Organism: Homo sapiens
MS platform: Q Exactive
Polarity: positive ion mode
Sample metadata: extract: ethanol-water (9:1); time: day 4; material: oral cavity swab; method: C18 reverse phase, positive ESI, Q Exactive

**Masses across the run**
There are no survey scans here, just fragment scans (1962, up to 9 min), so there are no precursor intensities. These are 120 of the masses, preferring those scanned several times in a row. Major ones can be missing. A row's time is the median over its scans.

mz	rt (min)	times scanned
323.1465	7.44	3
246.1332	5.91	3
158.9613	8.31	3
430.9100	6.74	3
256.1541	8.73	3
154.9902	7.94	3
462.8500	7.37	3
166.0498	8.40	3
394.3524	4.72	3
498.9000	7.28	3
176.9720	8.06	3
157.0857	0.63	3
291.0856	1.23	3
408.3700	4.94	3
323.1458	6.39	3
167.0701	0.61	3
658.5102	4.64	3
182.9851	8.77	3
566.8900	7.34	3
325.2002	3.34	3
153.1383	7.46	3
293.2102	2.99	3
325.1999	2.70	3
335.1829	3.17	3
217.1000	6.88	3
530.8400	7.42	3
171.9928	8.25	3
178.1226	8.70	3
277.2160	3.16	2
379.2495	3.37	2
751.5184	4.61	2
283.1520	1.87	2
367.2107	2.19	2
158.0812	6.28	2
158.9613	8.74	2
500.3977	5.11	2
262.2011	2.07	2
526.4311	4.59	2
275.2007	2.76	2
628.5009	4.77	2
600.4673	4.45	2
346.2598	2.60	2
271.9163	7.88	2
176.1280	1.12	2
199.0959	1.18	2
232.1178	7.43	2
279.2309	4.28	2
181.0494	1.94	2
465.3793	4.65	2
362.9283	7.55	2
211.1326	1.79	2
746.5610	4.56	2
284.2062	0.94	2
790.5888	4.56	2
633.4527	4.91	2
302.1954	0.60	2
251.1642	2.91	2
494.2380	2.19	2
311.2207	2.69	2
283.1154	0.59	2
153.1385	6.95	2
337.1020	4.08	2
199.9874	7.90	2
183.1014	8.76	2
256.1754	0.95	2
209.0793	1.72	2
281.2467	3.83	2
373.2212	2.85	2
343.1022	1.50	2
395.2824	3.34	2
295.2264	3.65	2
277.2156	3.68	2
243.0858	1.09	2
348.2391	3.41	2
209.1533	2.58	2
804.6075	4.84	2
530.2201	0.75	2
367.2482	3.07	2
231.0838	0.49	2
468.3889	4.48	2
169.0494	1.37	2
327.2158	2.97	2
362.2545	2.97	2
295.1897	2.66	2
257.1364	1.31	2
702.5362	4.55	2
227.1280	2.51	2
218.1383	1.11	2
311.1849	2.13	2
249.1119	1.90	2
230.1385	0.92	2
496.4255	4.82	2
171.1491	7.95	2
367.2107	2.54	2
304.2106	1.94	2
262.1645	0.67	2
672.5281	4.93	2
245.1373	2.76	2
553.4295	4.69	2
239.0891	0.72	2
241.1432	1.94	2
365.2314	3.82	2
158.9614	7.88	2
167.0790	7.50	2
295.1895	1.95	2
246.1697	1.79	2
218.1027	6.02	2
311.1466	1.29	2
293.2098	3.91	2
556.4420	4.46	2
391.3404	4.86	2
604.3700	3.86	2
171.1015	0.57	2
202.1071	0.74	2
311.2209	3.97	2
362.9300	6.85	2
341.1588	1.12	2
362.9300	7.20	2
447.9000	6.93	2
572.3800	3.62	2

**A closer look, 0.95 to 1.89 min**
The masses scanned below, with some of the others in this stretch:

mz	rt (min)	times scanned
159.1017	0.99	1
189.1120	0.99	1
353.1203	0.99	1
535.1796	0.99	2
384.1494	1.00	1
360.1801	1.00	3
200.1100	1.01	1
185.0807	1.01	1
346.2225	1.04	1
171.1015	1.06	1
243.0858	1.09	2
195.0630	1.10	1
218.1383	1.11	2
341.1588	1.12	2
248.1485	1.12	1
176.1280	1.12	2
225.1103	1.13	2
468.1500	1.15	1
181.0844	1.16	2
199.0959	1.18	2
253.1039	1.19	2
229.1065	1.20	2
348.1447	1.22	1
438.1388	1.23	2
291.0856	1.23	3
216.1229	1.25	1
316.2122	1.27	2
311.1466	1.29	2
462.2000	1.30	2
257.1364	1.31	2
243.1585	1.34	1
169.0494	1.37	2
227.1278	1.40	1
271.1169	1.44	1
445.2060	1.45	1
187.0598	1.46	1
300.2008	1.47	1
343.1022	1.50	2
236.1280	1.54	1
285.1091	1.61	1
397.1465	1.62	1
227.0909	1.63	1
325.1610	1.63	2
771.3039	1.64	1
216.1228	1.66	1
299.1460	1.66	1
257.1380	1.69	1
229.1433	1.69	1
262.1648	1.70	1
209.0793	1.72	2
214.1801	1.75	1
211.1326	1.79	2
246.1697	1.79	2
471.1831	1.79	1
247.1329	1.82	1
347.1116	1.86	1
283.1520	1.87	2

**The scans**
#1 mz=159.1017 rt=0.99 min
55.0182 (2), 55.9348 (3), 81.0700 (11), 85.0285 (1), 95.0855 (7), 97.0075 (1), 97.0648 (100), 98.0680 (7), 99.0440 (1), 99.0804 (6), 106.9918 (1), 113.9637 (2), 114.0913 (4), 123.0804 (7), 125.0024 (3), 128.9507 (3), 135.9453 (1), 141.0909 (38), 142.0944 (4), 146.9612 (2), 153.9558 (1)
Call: Likely formula C8H14O3 ([M+H]+, ion C8H15O3+).
Peak formulas, by exact mass:
- m/z 141.0909 C8H13O2+ loss of H2O
- m/z 99.0804 C6H11O+ loss of C2H4O2
- m/z 97.0648 C6H9O+ loss of C2H6O2
- m/z 95.0855 C7H11+ loss of CH2O2 + H2O
- m/z 81.0700 C6H9+ loss of C2H6O3

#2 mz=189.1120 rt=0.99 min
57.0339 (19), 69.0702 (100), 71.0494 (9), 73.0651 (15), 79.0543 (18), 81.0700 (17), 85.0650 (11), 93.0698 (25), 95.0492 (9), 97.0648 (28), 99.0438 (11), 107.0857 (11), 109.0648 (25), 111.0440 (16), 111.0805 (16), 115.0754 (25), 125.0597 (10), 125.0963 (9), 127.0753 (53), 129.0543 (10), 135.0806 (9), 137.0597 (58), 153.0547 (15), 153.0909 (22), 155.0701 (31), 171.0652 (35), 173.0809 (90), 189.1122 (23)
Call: Likely formula C9H16O4 ([M+H]+, ion C9H17O4+).
Peak formulas, by exact mass:
- m/z 189.1122 C9H17O4+ precursor
- m/z 173.0809 C8H13O4+ loss of CH4
- m/z 155.0701 C8H11O3+
- m/z 153.0909 C9H13O2+ loss of 2 H2O
- m/z 137.0597 C8H9O2+
- m/z 129.0543 C6H9O3+ loss of C3H8O
- m/z 127.0753 C7H11O2+ loss of C2H6O2
- m/z 125.0597 C7H9O2+
- m/z 115.0754 C6H11O2+ loss of C3H6O2
- m/z 111.0805 C7H11O+ loss of C2H6O3
- m/z 111.0440 C6H7O2+
- m/z 109.0648 C7H9O+
- m/z 107.0857 C8H11+
- m/z 99.0438 C5H7O2+ loss of C4H10O2
- m/z 97.0648 C6H9O+ loss of C3H8O3
- m/z 95.0492 C6H7O+
- m/z 93.0698 C7H9+
- m/z 85.0650 C5H9O+
- m/z 81.0700 C6H9+
- m/z 79.0543 C6H7+
- m/z 73.0651 C4H9O+
- m/z 71.0494 C4H7O+
- m/z 69.0702 C5H9+
- m/z 57.0339 C3H5O+

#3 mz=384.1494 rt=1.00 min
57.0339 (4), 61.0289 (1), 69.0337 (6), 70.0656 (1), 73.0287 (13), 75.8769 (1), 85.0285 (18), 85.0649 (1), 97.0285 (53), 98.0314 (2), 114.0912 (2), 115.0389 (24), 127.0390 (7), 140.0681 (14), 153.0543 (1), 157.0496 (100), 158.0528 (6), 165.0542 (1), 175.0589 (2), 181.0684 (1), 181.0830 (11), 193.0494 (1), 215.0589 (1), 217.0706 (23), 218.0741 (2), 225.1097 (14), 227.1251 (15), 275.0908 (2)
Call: Likely formula C14H22O11 ([M+NH4]+, ion C14H26NO11+). Class: Organooxygen compounds.
Peak formulas, by exact mass:
- m/z 217.0706 C9H13O6+
- m/z 157.0496 C7H9O4+
- m/z 127.0390 C6H7O3+
- m/z 115.0389 C5H7O3+
- m/z 97.0285 C5H5O2+
- m/z 85.0285 C4H5O2+
- m/z 73.0287 C3H5O2+
- m/z 69.0337 C4H5O+
- m/z 57.0339 C3H5O+

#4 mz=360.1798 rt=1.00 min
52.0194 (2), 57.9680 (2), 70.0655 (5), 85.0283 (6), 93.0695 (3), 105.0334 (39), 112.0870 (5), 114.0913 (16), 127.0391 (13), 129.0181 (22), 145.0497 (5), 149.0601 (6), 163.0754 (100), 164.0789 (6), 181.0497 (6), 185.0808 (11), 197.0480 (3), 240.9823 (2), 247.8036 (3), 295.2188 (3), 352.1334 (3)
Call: Likely formula C20H22O5 ([M+NH4]+, ion C20H26NO5+). Class: Benzene and substituted derivatives.
Peak formulas, by exact mass:
- m/z 185.0808 C9H13O4+
- m/z 181.0497 C9H9O4+
- m/z 163.0754 C10H11O2+
- m/z 149.0601 C9H9O2+
- m/z 145.0497 C6H9O4+
- m/z 129.0181 C5H5O4+
- m/z 127.0391 C6H7O3+
- m/z 105.0334 C7H5O+
- m/z 85.0283 C4H5O2+

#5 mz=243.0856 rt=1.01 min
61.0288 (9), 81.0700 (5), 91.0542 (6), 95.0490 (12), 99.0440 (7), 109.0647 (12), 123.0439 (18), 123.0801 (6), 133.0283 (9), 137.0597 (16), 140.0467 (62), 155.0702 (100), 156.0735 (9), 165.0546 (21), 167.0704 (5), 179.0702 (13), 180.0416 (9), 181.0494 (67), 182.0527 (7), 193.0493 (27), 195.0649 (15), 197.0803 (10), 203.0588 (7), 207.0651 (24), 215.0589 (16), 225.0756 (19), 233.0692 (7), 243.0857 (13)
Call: The ion is C11H15O6+. Class: Organooxygen compounds.
Peak formulas, by exact mass:
- m/z 243.0857 C11H15O6+ precursor
- m/z 225.0756 C11H13O5+ loss of H2O
- m/z 207.0651 C11H11O4+ loss of 2 H2O
- m/z 197.0803 C10H13O4+ loss of CH2O2
- m/z 195.0649 C10H11O4+ loss of CH4O2
- m/z 193.0493 C10H9O4+
- m/z 181.0494 C9H9O4+ loss of C2H6O2
- m/z 179.0702 C10H11O3+ loss of CH2O2 + H2O
- m/z 167.0704 C9H11O3+ loss of C2H4O3
- m/z 165.0546 C9H9O3+ loss of C2H6O3
- m/z 155.0702 C8H11O3+ loss of C3H4O3
- m/z 140.0467 C7H8O3+•
- m/z 137.0597 C8H9O2+
- m/z 133.0283 C8H5O2+
- m/z 123.0439 C7H7O2+
- m/z 109.0647 C7H9O+
- m/z 99.0440 C5H7O2+
- m/z 95.0490 C6H7O+
- m/z 91.0542 C7H7+
- m/z 81.0700 C6H9+
- m/z 61.0288 C2H5O2+

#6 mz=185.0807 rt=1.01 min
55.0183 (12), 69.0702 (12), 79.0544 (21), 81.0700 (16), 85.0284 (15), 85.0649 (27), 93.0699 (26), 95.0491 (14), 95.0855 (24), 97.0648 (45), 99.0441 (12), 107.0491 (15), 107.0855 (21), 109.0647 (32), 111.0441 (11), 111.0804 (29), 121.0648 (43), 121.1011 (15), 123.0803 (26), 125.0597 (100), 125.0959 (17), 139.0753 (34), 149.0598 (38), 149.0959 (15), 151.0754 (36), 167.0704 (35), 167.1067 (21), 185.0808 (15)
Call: The ion is C9H13O4+.
Peak formulas, by exact mass:
- m/z 185.0808 C9H13O4+ precursor
- m/z 167.0704 C9H11O3+ loss of H2O
- m/z 149.0598 C9H9O2+ loss of 2 H2O
- m/z 139.0753 C8H11O2+ loss of CH2O2
- m/z 125.0597 C7H9O2+ loss of C2H4O2
- m/z 121.0648 C8H9O+ loss of CH2O2 + H2O
- m/z 111.0804 C7H11O+ loss of C2H2O3
- m/z 111.0441 C6H7O2+ loss of C3H6O2
- m/z 109.0647 C7H9O+ loss of C2H4O3
- m/z 107.0855 C8H11+ loss of CH2O4
- m/z 107.0491 C7H7O+ loss of C2H6O3
- m/z 99.0441 C5H7O2+ loss of C4H6O2
- m/z 97.0648 C6H9O+ loss of C3H4O3
- m/z 95.0855 C7H11+ loss of C2H2O4
- m/z 95.0491 C6H7O+ loss of C3H6O3
- m/z 93.0699 C7H9+ loss of C2H4O4
- m/z 85.0649 C5H9O+
- m/z 85.0284 C4H5O2+
- m/z 81.0700 C6H9+
- m/z 79.0544 C6H7+
- m/z 69.0702 C5H9+
- m/z 55.0183 C3H3O+

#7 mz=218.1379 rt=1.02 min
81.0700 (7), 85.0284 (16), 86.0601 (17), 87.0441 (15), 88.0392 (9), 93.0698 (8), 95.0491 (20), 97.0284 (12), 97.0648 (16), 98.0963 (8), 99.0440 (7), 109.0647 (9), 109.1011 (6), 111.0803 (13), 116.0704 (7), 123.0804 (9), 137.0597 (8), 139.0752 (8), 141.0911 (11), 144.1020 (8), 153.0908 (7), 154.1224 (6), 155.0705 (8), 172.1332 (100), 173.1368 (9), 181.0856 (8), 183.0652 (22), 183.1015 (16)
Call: The ion is C10H20NO4+. Class: Carboxylic acids and derivatives.
Peak formulas, by exact mass:
- m/z 183.1015 C10H15O3+ loss of H2O + NH3
- m/z 172.1332 C9H18NO2+ loss of CH2O2
- m/z 155.0705 C8H11O3+
- m/z 154.1224 C9H16NO+ loss of CH2O2 + H2O
- m/z 153.0908 C9H13O2+
- m/z 144.1020 C7H14NO2+ loss of C3H6O2
- m/z 141.0911 C8H13O2+ loss of C2H7NO2
- m/z 139.0752 C8H11O2+
- m/z 137.0597 C8H9O2+
- m/z 116.0704 C5H10NO2+
- m/z 111.0803 C7H11O+
- m/z 109.1011 C8H13+
- m/z 109.0647 C7H9O+
- m/z 99.0440 C5H7O2+
- m/z 98.0963 C6H12N+
- m/z 97.0648 C6H9O+
- m/z 97.0284 C5H5O2+
- m/z 95.0491 C6H7O+
- m/z 93.0698 C7H9+
- m/z 88.0392 C3H6NO2+
- m/z 87.0441 C4H7O2+
- m/z 86.0601 C4H8NO+
- m/z 85.0284 C4H5O2+
- m/z 81.0700 C6H9+

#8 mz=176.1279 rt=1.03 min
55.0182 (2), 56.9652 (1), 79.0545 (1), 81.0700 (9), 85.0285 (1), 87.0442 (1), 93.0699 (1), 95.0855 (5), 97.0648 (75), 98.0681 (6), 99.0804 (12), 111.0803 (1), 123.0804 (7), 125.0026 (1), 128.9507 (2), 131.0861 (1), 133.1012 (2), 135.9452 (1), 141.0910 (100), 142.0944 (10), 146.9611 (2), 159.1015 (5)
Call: Likely formula C8H14O3 ([M+NH4]+, ion C8H18NO3+).
Peak formulas, by exact mass:
- m/z 159.1015 C8H15O3+ loss of NH3
- m/z 141.0910 C8H13O2+ loss of H2O + NH3
- m/z 99.0804 C6H11O+ loss of C2H7NO2
- m/z 97.0648 C6H9O+
- m/z 95.0855 C7H11+
- m/z 81.0700 C6H9+
Chance of each structure for C8H14O3 [M+NH4]+:
- 5-ethyl-5-[(1R)-1-hydroxyethyl]oxolan-2-one, CCC1(C(C)O)CCC(=O)O1: 5%
- 4-ethyl-5-oxohexanoic acid, CCC(CCC(=O)O)C(C)=O: 5%
- 6-(1-hydroxyethyl)-5-methyloxan-2-one, CC(O)C1OC(=O)CCC1C: 4%
- not listed: 86%

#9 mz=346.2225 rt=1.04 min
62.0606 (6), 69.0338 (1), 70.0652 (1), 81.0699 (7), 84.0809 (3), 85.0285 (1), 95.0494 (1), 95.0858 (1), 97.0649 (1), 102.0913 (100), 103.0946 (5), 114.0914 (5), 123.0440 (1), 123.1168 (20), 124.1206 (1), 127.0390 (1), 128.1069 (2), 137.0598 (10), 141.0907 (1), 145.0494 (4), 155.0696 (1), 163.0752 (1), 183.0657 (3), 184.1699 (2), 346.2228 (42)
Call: Likely formula C17H31NO6 ([M+H]+, ion C17H32NO6+).
Peak formulas, by exact mass:
- m/z 346.2228 C17H32NO6+ precursor
- m/z 145.0494 C6H9O4+
- m/z 137.0598 C8H9O2+
- m/z 123.1168 C9H15+
- m/z 114.0914 C6H12NO+
- m/z 102.0913 C5H12NO+
- m/z 81.0699 C6H9+
- m/z 62.0606 C2H8NO+
Chance of each structure for C17H31NO6 [M+H]+:
- CC1(C)CC(OC(=O)CCC(=O)OCCO)CC(C)(C)N1CCO (in silico): 16%
- CC1(C)CC(OCCOC(=O)CCC(=O)O)CC(C)(C)N1CCO (in silico): 5%
- not listed: 79%

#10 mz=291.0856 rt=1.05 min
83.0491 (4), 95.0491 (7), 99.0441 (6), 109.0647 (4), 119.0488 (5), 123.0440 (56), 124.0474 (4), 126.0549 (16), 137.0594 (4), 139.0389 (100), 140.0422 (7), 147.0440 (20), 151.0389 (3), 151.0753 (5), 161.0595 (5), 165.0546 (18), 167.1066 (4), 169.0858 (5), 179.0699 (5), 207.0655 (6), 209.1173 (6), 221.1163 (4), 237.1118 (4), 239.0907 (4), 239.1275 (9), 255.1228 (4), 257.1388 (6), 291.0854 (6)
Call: [M+H]+ of C15H14O6. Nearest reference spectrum epicatechin, Oc1cc(O)c2c(c1)OC(c1ccc(O)c(O)c1)C(O)C2; the fit is partial, so an isomer is as likely. Could also be 3`,4,4`,5,7-Pentahydroxyflavan (Oc1cc(O)c2c(c1)OC(c1ccc(O)c(O)c1)CC2O). Class: Flavonoids.
Peak formulas, by exact mass:
- m/z 291.0854 C15H15O6+ precursor
- m/z 207.0655 C11H11O4+ loss of C4H4O2
- m/z 179.0699 C10H11O3+
- m/z 165.0546 C9H9O3+
- m/z 161.0595 C10H9O2+
- m/z 151.0389 C8H7O3+
- m/z 147.0440 C9H7O2+
- m/z 139.0389 C7H7O3+
- m/z 123.0440 C7H7O2+
- m/z 119.0488 C8H7O+
- m/z 95.0491 C6H7O+

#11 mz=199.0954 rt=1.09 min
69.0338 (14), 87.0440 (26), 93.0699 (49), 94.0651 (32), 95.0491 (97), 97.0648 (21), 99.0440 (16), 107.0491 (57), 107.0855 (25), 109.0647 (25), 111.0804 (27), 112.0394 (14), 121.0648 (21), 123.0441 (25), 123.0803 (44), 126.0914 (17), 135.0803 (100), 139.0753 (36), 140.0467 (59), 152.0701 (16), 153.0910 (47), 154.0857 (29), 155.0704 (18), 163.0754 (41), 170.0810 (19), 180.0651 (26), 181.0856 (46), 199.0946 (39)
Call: Likely formula C10H14O4 ([M+H]+, ion C10H15O4+).
Peak formulas, by exact mass:
- m/z 199.0946 C10H15O4+ precursor
- m/z 181.0856 C10H13O3+ loss of H2O
- m/z 163.0754 C10H11O2+ loss of 2 H2O
- m/z 155.0704 C8H11O3+ loss of C2H4O
- m/z 153.0910 C9H13O2+ loss of CH2O2
- m/z 140.0467 C7H8O3+•
- m/z 139.0753 C8H11O2+ loss of C2H4O2
- m/z 123.0441 C7H7O2+ loss of C3H8O2
- m/z 121.0648 C8H9O+ loss of C2H6O3
- m/z 111.0804 C7H11O+ loss of C3H4O3
- m/z 109.0647 C7H9O+ loss of C3H6O3
- m/z 107.0855 C8H11+ loss of C2H4O4
- m/z 107.0491 C7H7O+ loss of C3H8O3
- m/z 99.0440 C5H7O2+
- m/z 97.0648 C6H9O+
- m/z 95.0491 C6H7O+
- m/z 93.0699 C7H9+
- m/z 87.0440 C4H7O2+
- m/z 69.0338 C4H5O+

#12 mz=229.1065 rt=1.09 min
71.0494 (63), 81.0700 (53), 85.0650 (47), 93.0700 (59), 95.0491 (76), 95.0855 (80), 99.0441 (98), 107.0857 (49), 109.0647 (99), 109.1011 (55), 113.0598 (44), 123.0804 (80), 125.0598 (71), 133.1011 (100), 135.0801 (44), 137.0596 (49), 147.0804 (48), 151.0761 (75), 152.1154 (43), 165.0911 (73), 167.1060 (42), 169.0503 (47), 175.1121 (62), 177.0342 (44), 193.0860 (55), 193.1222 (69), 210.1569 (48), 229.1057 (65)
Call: Likely formula C11H16O5 ([M+H]+, ion C11H17O5+).
Peak formulas, by exact mass:
- m/z 229.1057 C11H17O5+ precursor
- m/z 193.0860 C11H13O3+ loss of 2 H2O
- m/z 169.0503 C8H9O4+ loss of C3H8O
- m/z 167.1060 C10H15O2+ loss of CH2O3
- m/z 165.0911 C10H13O2+ loss of CH2O2 + H2O
- m/z 151.0761 C9H11O2+ loss of C2H6O3
- m/z 147.0804 C10H11O+
- m/z 137.0596 C8H9O2+ loss of C3H8O3
- m/z 133.1011 C10H13+ loss of CH4O5
- m/z 125.0598 C7H9O2+
- m/z 113.0598 C6H9O2+
- m/z 109.1011 C8H13+
- m/z 109.0647 C7H9O+
- m/z 107.0857 C8H11+
- m/z 99.0441 C5H7O2+
- m/z 95.0855 C7H11+
- m/z 95.0491 C6H7O+
- m/z 93.0700 C7H9+
- m/z 85.0650 C5H9O+
- m/z 81.0700 C6H9+
- m/z 71.0494 C4H7O+

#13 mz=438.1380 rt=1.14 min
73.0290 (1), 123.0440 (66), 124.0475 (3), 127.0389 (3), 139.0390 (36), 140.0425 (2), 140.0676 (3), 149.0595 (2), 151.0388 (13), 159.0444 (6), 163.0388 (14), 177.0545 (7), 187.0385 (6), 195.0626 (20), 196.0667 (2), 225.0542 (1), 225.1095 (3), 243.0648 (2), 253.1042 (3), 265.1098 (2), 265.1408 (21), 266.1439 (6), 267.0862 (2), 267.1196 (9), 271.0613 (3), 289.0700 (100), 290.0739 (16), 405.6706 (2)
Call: Likely formula C20H20O10 ([M+NH4]+, ion C20H24NO10+).
Peak formulas, by exact mass:
- m/z 289.0700 C15H13O6+
- m/z 187.0385 C11H7O3+
- m/z 177.0545 C10H9O3+
- m/z 163.0388 C9H7O3+
- m/z 159.0444 C10H7O2+
- m/z 151.0388 C8H7O3+
- m/z 139.0390 C7H7O3+
- m/z 123.0440 C7H7O2+

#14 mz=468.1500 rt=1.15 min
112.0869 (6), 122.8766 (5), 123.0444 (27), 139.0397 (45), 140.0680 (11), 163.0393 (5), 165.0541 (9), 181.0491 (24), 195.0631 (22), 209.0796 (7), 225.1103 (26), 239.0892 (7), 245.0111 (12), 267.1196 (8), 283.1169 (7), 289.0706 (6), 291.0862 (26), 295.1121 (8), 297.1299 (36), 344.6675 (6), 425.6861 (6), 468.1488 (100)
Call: Tentative composition C21H26NO11+. Class: Flavonoids.
Peak formulas, by exact mass:
- m/z 468.1488 C21H26NO11+ precursor
- m/z 291.0862 C15H15O6+
- m/z 289.0706 C15H13O6+
- m/z 283.1169 C14H19O6+
- m/z 209.0796 C11H13O4+
- m/z 181.0491 C9H9O4+
- m/z 165.0541 C9H9O3+
- m/z 163.0393 C9H7O3+
- m/z 139.0397 C7H7O3+
- m/z 123.0444 C7H7O2+

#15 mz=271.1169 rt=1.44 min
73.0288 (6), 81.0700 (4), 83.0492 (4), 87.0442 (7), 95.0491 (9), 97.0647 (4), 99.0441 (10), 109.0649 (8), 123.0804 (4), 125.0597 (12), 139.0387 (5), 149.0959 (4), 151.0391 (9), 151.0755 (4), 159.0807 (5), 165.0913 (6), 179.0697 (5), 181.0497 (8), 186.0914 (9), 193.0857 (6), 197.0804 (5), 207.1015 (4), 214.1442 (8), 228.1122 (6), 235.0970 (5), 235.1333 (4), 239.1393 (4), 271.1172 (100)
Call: Ion C13H19O6+; neutral C13H18O6, RDBE 5; structure open.
Peak formulas, by exact mass:
- m/z 271.1172 C13H19O6+ precursor
- m/z 235.0970 C13H15O4+ loss of 2 H2O
- m/z 207.1015 C12H15O3+ loss of CH2O2 + H2O
- m/z 197.0804 C10H13O4+ loss of C3H6O2
- m/z 193.0857 C11H13O3+ loss of C2H6O3
- m/z 181.0497 C9H9O4+ loss of C4H10O2
- m/z 179.0697 C10H11O3+ loss of C3H8O3
- m/z 165.0913 C10H13O2+
- m/z 159.0807 C11H11O+
- m/z 151.0755 C9H11O2+
- m/z 151.0391 C8H7O3+
- m/z 149.0959 C10H13O+
- m/z 139.0387 C7H7O3+
- m/z 125.0597 C7H9O2+
- m/z 109.0649 C7H9O+
- m/z 99.0441 C5H7O2+
- m/z 97.0647 C6H9O+
- m/z 95.0491 C6H7O+
- m/z 87.0442 C4H7O2+
- m/z 83.0492 C5H7O+
- m/z 81.0700 C6H9+
- m/z 73.0288 C3H5O2+

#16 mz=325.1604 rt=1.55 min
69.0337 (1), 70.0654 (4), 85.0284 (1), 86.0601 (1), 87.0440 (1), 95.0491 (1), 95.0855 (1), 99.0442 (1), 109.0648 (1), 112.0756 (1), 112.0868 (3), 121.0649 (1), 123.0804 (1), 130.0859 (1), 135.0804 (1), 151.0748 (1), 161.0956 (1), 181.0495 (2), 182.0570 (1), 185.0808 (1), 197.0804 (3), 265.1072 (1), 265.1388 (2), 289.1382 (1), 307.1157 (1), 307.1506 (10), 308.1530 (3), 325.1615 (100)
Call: C12H25N2O8+ fits the precursor's mass; [M+H]+ of C12H24N2O8. Structure not assigned.
Peak formulas, by exact mass:
- m/z 325.1615 C12H25N2O8+ precursor
- m/z 307.1506 C12H23N2O7+ loss of H2O
- m/z 289.1382 C12H21N2O6+ loss of 2 H2O
- m/z 265.1388 C10H21N2O6+ loss of C2H4O2
- m/z 197.0804 C10H13O4+
- m/z 185.0808 C9H13O4+
- m/z 182.0570 C9H10O4+•
- m/z 181.0495 C9H9O4+
- m/z 161.0956 C11H13O+
- m/z 151.0748 C9H11O2+
- m/z 130.0859 C6H12NO2+
- m/z 121.0649 C8H9O+
- m/z 112.0756 C6H10NO+
- m/z 109.0648 C7H9O+
- m/z 99.0442 C5H7O2+
- m/z 95.0855 C7H11+
- m/z 95.0491 C6H7O+
- m/z 87.0440 C4H7O2+
- m/z 86.0601 C4H8NO+
- m/z 85.0284 C4H5O2+
- m/z 70.0654 C4H8N+
- m/z 69.0337 C4H5O+

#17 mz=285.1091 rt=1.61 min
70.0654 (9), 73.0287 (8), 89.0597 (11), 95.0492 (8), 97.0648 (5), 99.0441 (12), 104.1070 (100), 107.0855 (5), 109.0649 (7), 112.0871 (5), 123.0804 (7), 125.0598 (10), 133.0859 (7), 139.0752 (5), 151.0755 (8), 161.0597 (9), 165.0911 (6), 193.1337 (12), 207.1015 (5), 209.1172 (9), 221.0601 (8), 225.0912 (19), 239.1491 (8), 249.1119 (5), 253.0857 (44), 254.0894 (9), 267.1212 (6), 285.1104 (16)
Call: Tentative composition C15H18NaO4+. This ion alone may not settle the call.

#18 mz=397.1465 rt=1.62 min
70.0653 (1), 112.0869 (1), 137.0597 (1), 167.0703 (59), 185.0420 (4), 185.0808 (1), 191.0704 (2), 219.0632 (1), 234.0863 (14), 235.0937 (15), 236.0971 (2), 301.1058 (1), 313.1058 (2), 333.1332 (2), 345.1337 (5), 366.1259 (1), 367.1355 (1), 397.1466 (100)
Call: Tentatively Dihydrosyringin, COc1cc(CCCO)cc(OC)c1OC1OC(CO)C(O)C(O)C1O or a related isomer (C17H26O9, [M+Na]+).
Peak formulas, by exact mass:
- m/z 397.1466 C17H26NaO9+ precursor
- m/z 235.0937 C11H16NaO4+
- m/z 234.0863 C11H15NaO4+•
- m/z 185.0420 C6H10NaO5+
- m/z 167.0703 C9H11O3+
Chance of each structure for C17H26O9 [M+Na]+:
- Dihydrosyringin, COc1cc(CCCO)cc(OC)c1OC1OC(CO)C(O)C(O)C1O: 41%
- not listed: 59%

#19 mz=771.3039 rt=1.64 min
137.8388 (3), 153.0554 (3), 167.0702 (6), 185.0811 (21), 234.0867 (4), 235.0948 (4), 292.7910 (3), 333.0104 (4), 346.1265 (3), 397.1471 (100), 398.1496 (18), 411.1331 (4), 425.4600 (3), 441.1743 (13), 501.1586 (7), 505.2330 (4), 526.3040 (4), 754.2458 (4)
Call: Comes out with scan 18, and together they fit one molecule, C17H26O9, as [M+Na]+ there and [2M+Na]+ here. So this ion is probably C34H52NaO18+.
Peak formulas, by exact mass:
- m/z 185.0811 C9H13O4+
- m/z 167.0702 C9H11O3+

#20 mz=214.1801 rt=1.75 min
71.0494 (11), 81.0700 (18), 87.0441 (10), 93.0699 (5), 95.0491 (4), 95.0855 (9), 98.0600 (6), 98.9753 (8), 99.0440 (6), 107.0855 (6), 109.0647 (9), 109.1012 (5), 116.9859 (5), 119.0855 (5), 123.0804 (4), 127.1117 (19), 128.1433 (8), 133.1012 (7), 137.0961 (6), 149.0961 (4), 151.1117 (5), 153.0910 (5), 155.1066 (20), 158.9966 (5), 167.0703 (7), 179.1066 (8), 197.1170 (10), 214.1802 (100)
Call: The ion is C12H24NO2+.
Peak formulas, by exact mass:
- m/z 214.1802 C12H24NO2+ precursor
- m/z 155.1066 C9H15O2+ loss of C3H9N
- m/z 151.1117 C10H15O+
- m/z 137.0961 C9H13O+
- m/z 133.1012 C10H13+
- m/z 128.1433 C8H18N+ loss of C4H6O2
- m/z 127.1117 C8H15O+ loss of C4H9NO
- m/z 119.0855 C9H11+
- m/z 109.1012 C8H13+
- m/z 109.0647 C7H9O+
- m/z 107.0855 C8H11+
- m/z 99.0440 C5H7O2+
- m/z 98.0600 C5H8NO+
- m/z 95.0855 C7H11+
- m/z 95.0491 C6H7O+
- m/z 93.0699 C7H9+
- m/z 87.0441 C4H7O2+
- m/z 81.0700 C6H9+
- m/z 71.0494 C4H7O+

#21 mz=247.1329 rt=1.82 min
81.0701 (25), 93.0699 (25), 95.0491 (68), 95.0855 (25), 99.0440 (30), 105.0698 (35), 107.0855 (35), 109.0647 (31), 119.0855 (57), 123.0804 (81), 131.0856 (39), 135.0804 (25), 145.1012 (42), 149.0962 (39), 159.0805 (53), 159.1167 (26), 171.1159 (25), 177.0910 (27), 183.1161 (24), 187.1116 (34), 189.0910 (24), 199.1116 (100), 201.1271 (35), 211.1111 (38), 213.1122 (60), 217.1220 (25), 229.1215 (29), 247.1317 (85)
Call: The ion is C15H19O3+.
Peak formulas, by exact mass:
- m/z 247.1317 C15H19O3+ precursor
- m/z 229.1215 C15H17O2+ loss of H2O
- m/z 217.1220 C14H17O2+ loss of CH2O
- m/z 211.1111 C15H15O+ loss of 2 H2O
- m/z 201.1271 C14H17O+ loss of CH2O2
- m/z 199.1116 C14H15O+ loss of CH4O2
- m/z 189.0910 C12H13O2+ loss of C3H6O
- m/z 187.1116 C13H15O+ loss of C2H4O2
- m/z 183.1161 C14H15+ loss of CH2O2 + H2O
- m/z 177.0910 C11H13O2+ loss of C4H6O
- m/z 171.1159 C13H15+ loss of C2H4O3
- m/z 159.1167 C12H15+ loss of C3H4O3
- m/z 159.0805 C11H11O+ loss of C4H8O2
- m/z 149.0962 C10H13O+ loss of C5H6O2
- m/z 145.1012 C11H13+
- m/z 131.0856 C10H11+
- m/z 119.0855 C9H11+
- m/z 109.0647 C7H9O+
- m/z 107.0855 C8H11+
- m/z 105.0698 C8H9+
- m/z 99.0440 C5H7O2+
- m/z 95.0855 C7H11+
- m/z 95.0491 C6H7O+
- m/z 93.0699 C7H9+
- m/z 81.0701 C6H9+

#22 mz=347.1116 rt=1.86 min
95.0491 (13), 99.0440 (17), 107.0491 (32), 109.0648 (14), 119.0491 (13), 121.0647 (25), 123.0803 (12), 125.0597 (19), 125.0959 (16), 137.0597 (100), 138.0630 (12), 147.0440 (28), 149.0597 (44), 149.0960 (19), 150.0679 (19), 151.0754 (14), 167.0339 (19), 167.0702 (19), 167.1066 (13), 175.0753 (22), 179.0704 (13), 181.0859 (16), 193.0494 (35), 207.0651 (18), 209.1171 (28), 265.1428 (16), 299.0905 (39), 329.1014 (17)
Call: Likely formula C18H18O7 ([M+H]+, ion C18H19O7+).
Peak formulas, by exact mass:
- m/z 329.1014 C18H17O6+ loss of H2O
- m/z 299.0905 C17H15O5+ loss of CH4O2
- m/z 207.0651 C11H11O4+
- m/z 193.0494 C10H9O4+
- m/z 181.0859 C10H13O3+
- m/z 179.0704 C10H11O3+
- m/z 175.0753 C11H11O2+
- m/z 167.1066 C10H15O2+
- m/z 167.0702 C9H11O3+
- m/z 167.0339 C8H7O4+
- m/z 151.0754 C9H11O2+
- m/z 150.0679 C9H10O2+•
- m/z 149.0960 C10H13O+
- m/z 149.0597 C9H9O2+
- m/z 147.0440 C9H7O2+
- m/z 137.0597 C8H9O2+
- m/z 125.0597 C7H9O2+
- m/z 121.0647 C8H9O+
- m/z 119.0491 C8H7O+
- m/z 109.0648 C7H9O+
- m/z 107.0491 C7H7O+
- m/z 99.0440 C5H7O2+
- m/z 95.0491 C6H7O+

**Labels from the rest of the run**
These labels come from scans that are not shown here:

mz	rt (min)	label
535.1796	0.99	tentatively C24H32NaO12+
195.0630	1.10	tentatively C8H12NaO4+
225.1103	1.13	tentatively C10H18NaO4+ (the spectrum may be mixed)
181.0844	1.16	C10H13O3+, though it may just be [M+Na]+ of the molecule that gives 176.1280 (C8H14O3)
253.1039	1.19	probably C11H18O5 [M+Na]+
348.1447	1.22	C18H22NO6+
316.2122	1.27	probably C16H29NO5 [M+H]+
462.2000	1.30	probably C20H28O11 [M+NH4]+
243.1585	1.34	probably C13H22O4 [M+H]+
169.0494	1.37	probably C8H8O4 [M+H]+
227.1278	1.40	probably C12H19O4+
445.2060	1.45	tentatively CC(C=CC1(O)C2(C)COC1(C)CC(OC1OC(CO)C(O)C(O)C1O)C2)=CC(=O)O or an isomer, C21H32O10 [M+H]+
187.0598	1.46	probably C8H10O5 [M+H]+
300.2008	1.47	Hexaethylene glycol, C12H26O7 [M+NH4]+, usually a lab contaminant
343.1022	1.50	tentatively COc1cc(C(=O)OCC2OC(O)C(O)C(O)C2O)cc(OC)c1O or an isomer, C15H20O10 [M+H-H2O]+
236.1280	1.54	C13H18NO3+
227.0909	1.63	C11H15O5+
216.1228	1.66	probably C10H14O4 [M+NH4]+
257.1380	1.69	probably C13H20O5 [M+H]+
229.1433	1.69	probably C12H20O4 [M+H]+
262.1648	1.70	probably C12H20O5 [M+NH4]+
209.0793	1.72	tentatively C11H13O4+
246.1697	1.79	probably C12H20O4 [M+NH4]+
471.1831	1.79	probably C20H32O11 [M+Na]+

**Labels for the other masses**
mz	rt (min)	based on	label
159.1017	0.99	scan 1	probably C8H14O3 [M+H]+
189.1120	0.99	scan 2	probably C9H16O4 [M+H]+
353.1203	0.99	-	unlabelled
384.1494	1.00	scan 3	probably C14H22O11 [M+NH4]+
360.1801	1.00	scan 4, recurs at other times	probably C20H22O5 [M+NH4]+ (perhaps background, or a peak's tail)
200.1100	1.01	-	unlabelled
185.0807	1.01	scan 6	C9H13O4+
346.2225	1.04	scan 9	probably C17H31NO6 [M+H]+
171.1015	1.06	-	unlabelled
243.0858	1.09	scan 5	C11H15O6+
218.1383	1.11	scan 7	C10H20NO4+
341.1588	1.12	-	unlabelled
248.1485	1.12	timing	probably [M+NH4]+ of the molecule that gives 253.1039 (C11H18O5)
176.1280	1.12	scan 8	probably C8H14O3 [M+NH4]+
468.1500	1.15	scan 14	tentatively C21H26NO11+
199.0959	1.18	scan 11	probably C10H14O4 [M+H]+
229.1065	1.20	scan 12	probably C11H16O5 [M+H]+
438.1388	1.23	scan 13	probably C20H20O10 [M+NH4]+
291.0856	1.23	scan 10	tentatively epicatechin or an isomer, C15H14O6 [M+H]+
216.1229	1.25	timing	probably [M+NH4]+ of the molecule that gives 199.0959 (C10H14O4)
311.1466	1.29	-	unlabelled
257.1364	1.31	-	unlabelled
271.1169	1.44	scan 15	C13H19O6+
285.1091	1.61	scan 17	tentatively C15H18NaO4+
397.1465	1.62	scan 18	tentatively Dihydrosyringin or an isomer, C17H26O9 [M+Na]+
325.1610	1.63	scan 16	probably C12H24N2O8 [M+H]+
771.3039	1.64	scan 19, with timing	probably [2M+Na]+ of the molecule that gives 397.1465 (tentatively Dihydrosyringin or an isomer)
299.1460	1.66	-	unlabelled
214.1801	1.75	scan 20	C12H24NO2+
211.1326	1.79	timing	probably [M+H-H2O]+ of the molecule that gives 246.1697 (C12H20O4)
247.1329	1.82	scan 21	C15H19O3+
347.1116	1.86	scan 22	probably C18H18O7 [M+H]+
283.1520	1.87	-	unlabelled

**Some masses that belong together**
- At 1.18 min, 2 masses probably come from one molecule, C10H14O4: 199.0959 [M+H]+ and 216.1229 [M+NH4]+.
- At 1.19 min, 2 masses probably come from one molecule, C11H18O5: 253.1039 [M+Na]+ and 248.1485 [M+NH4]+.
- At 1.62 min, 2 masses probably come from one molecule, tentatively Dihydrosyringin or an isomer (C17H26O9): 397.1465 [M+Na]+ and 771.3039 [2M+Na]+.
- At 1.79 min, 2 masses probably come from one molecule, C12H20O4: 246.1697 [M+NH4]+ and 211.1326 [M+H-H2O]+.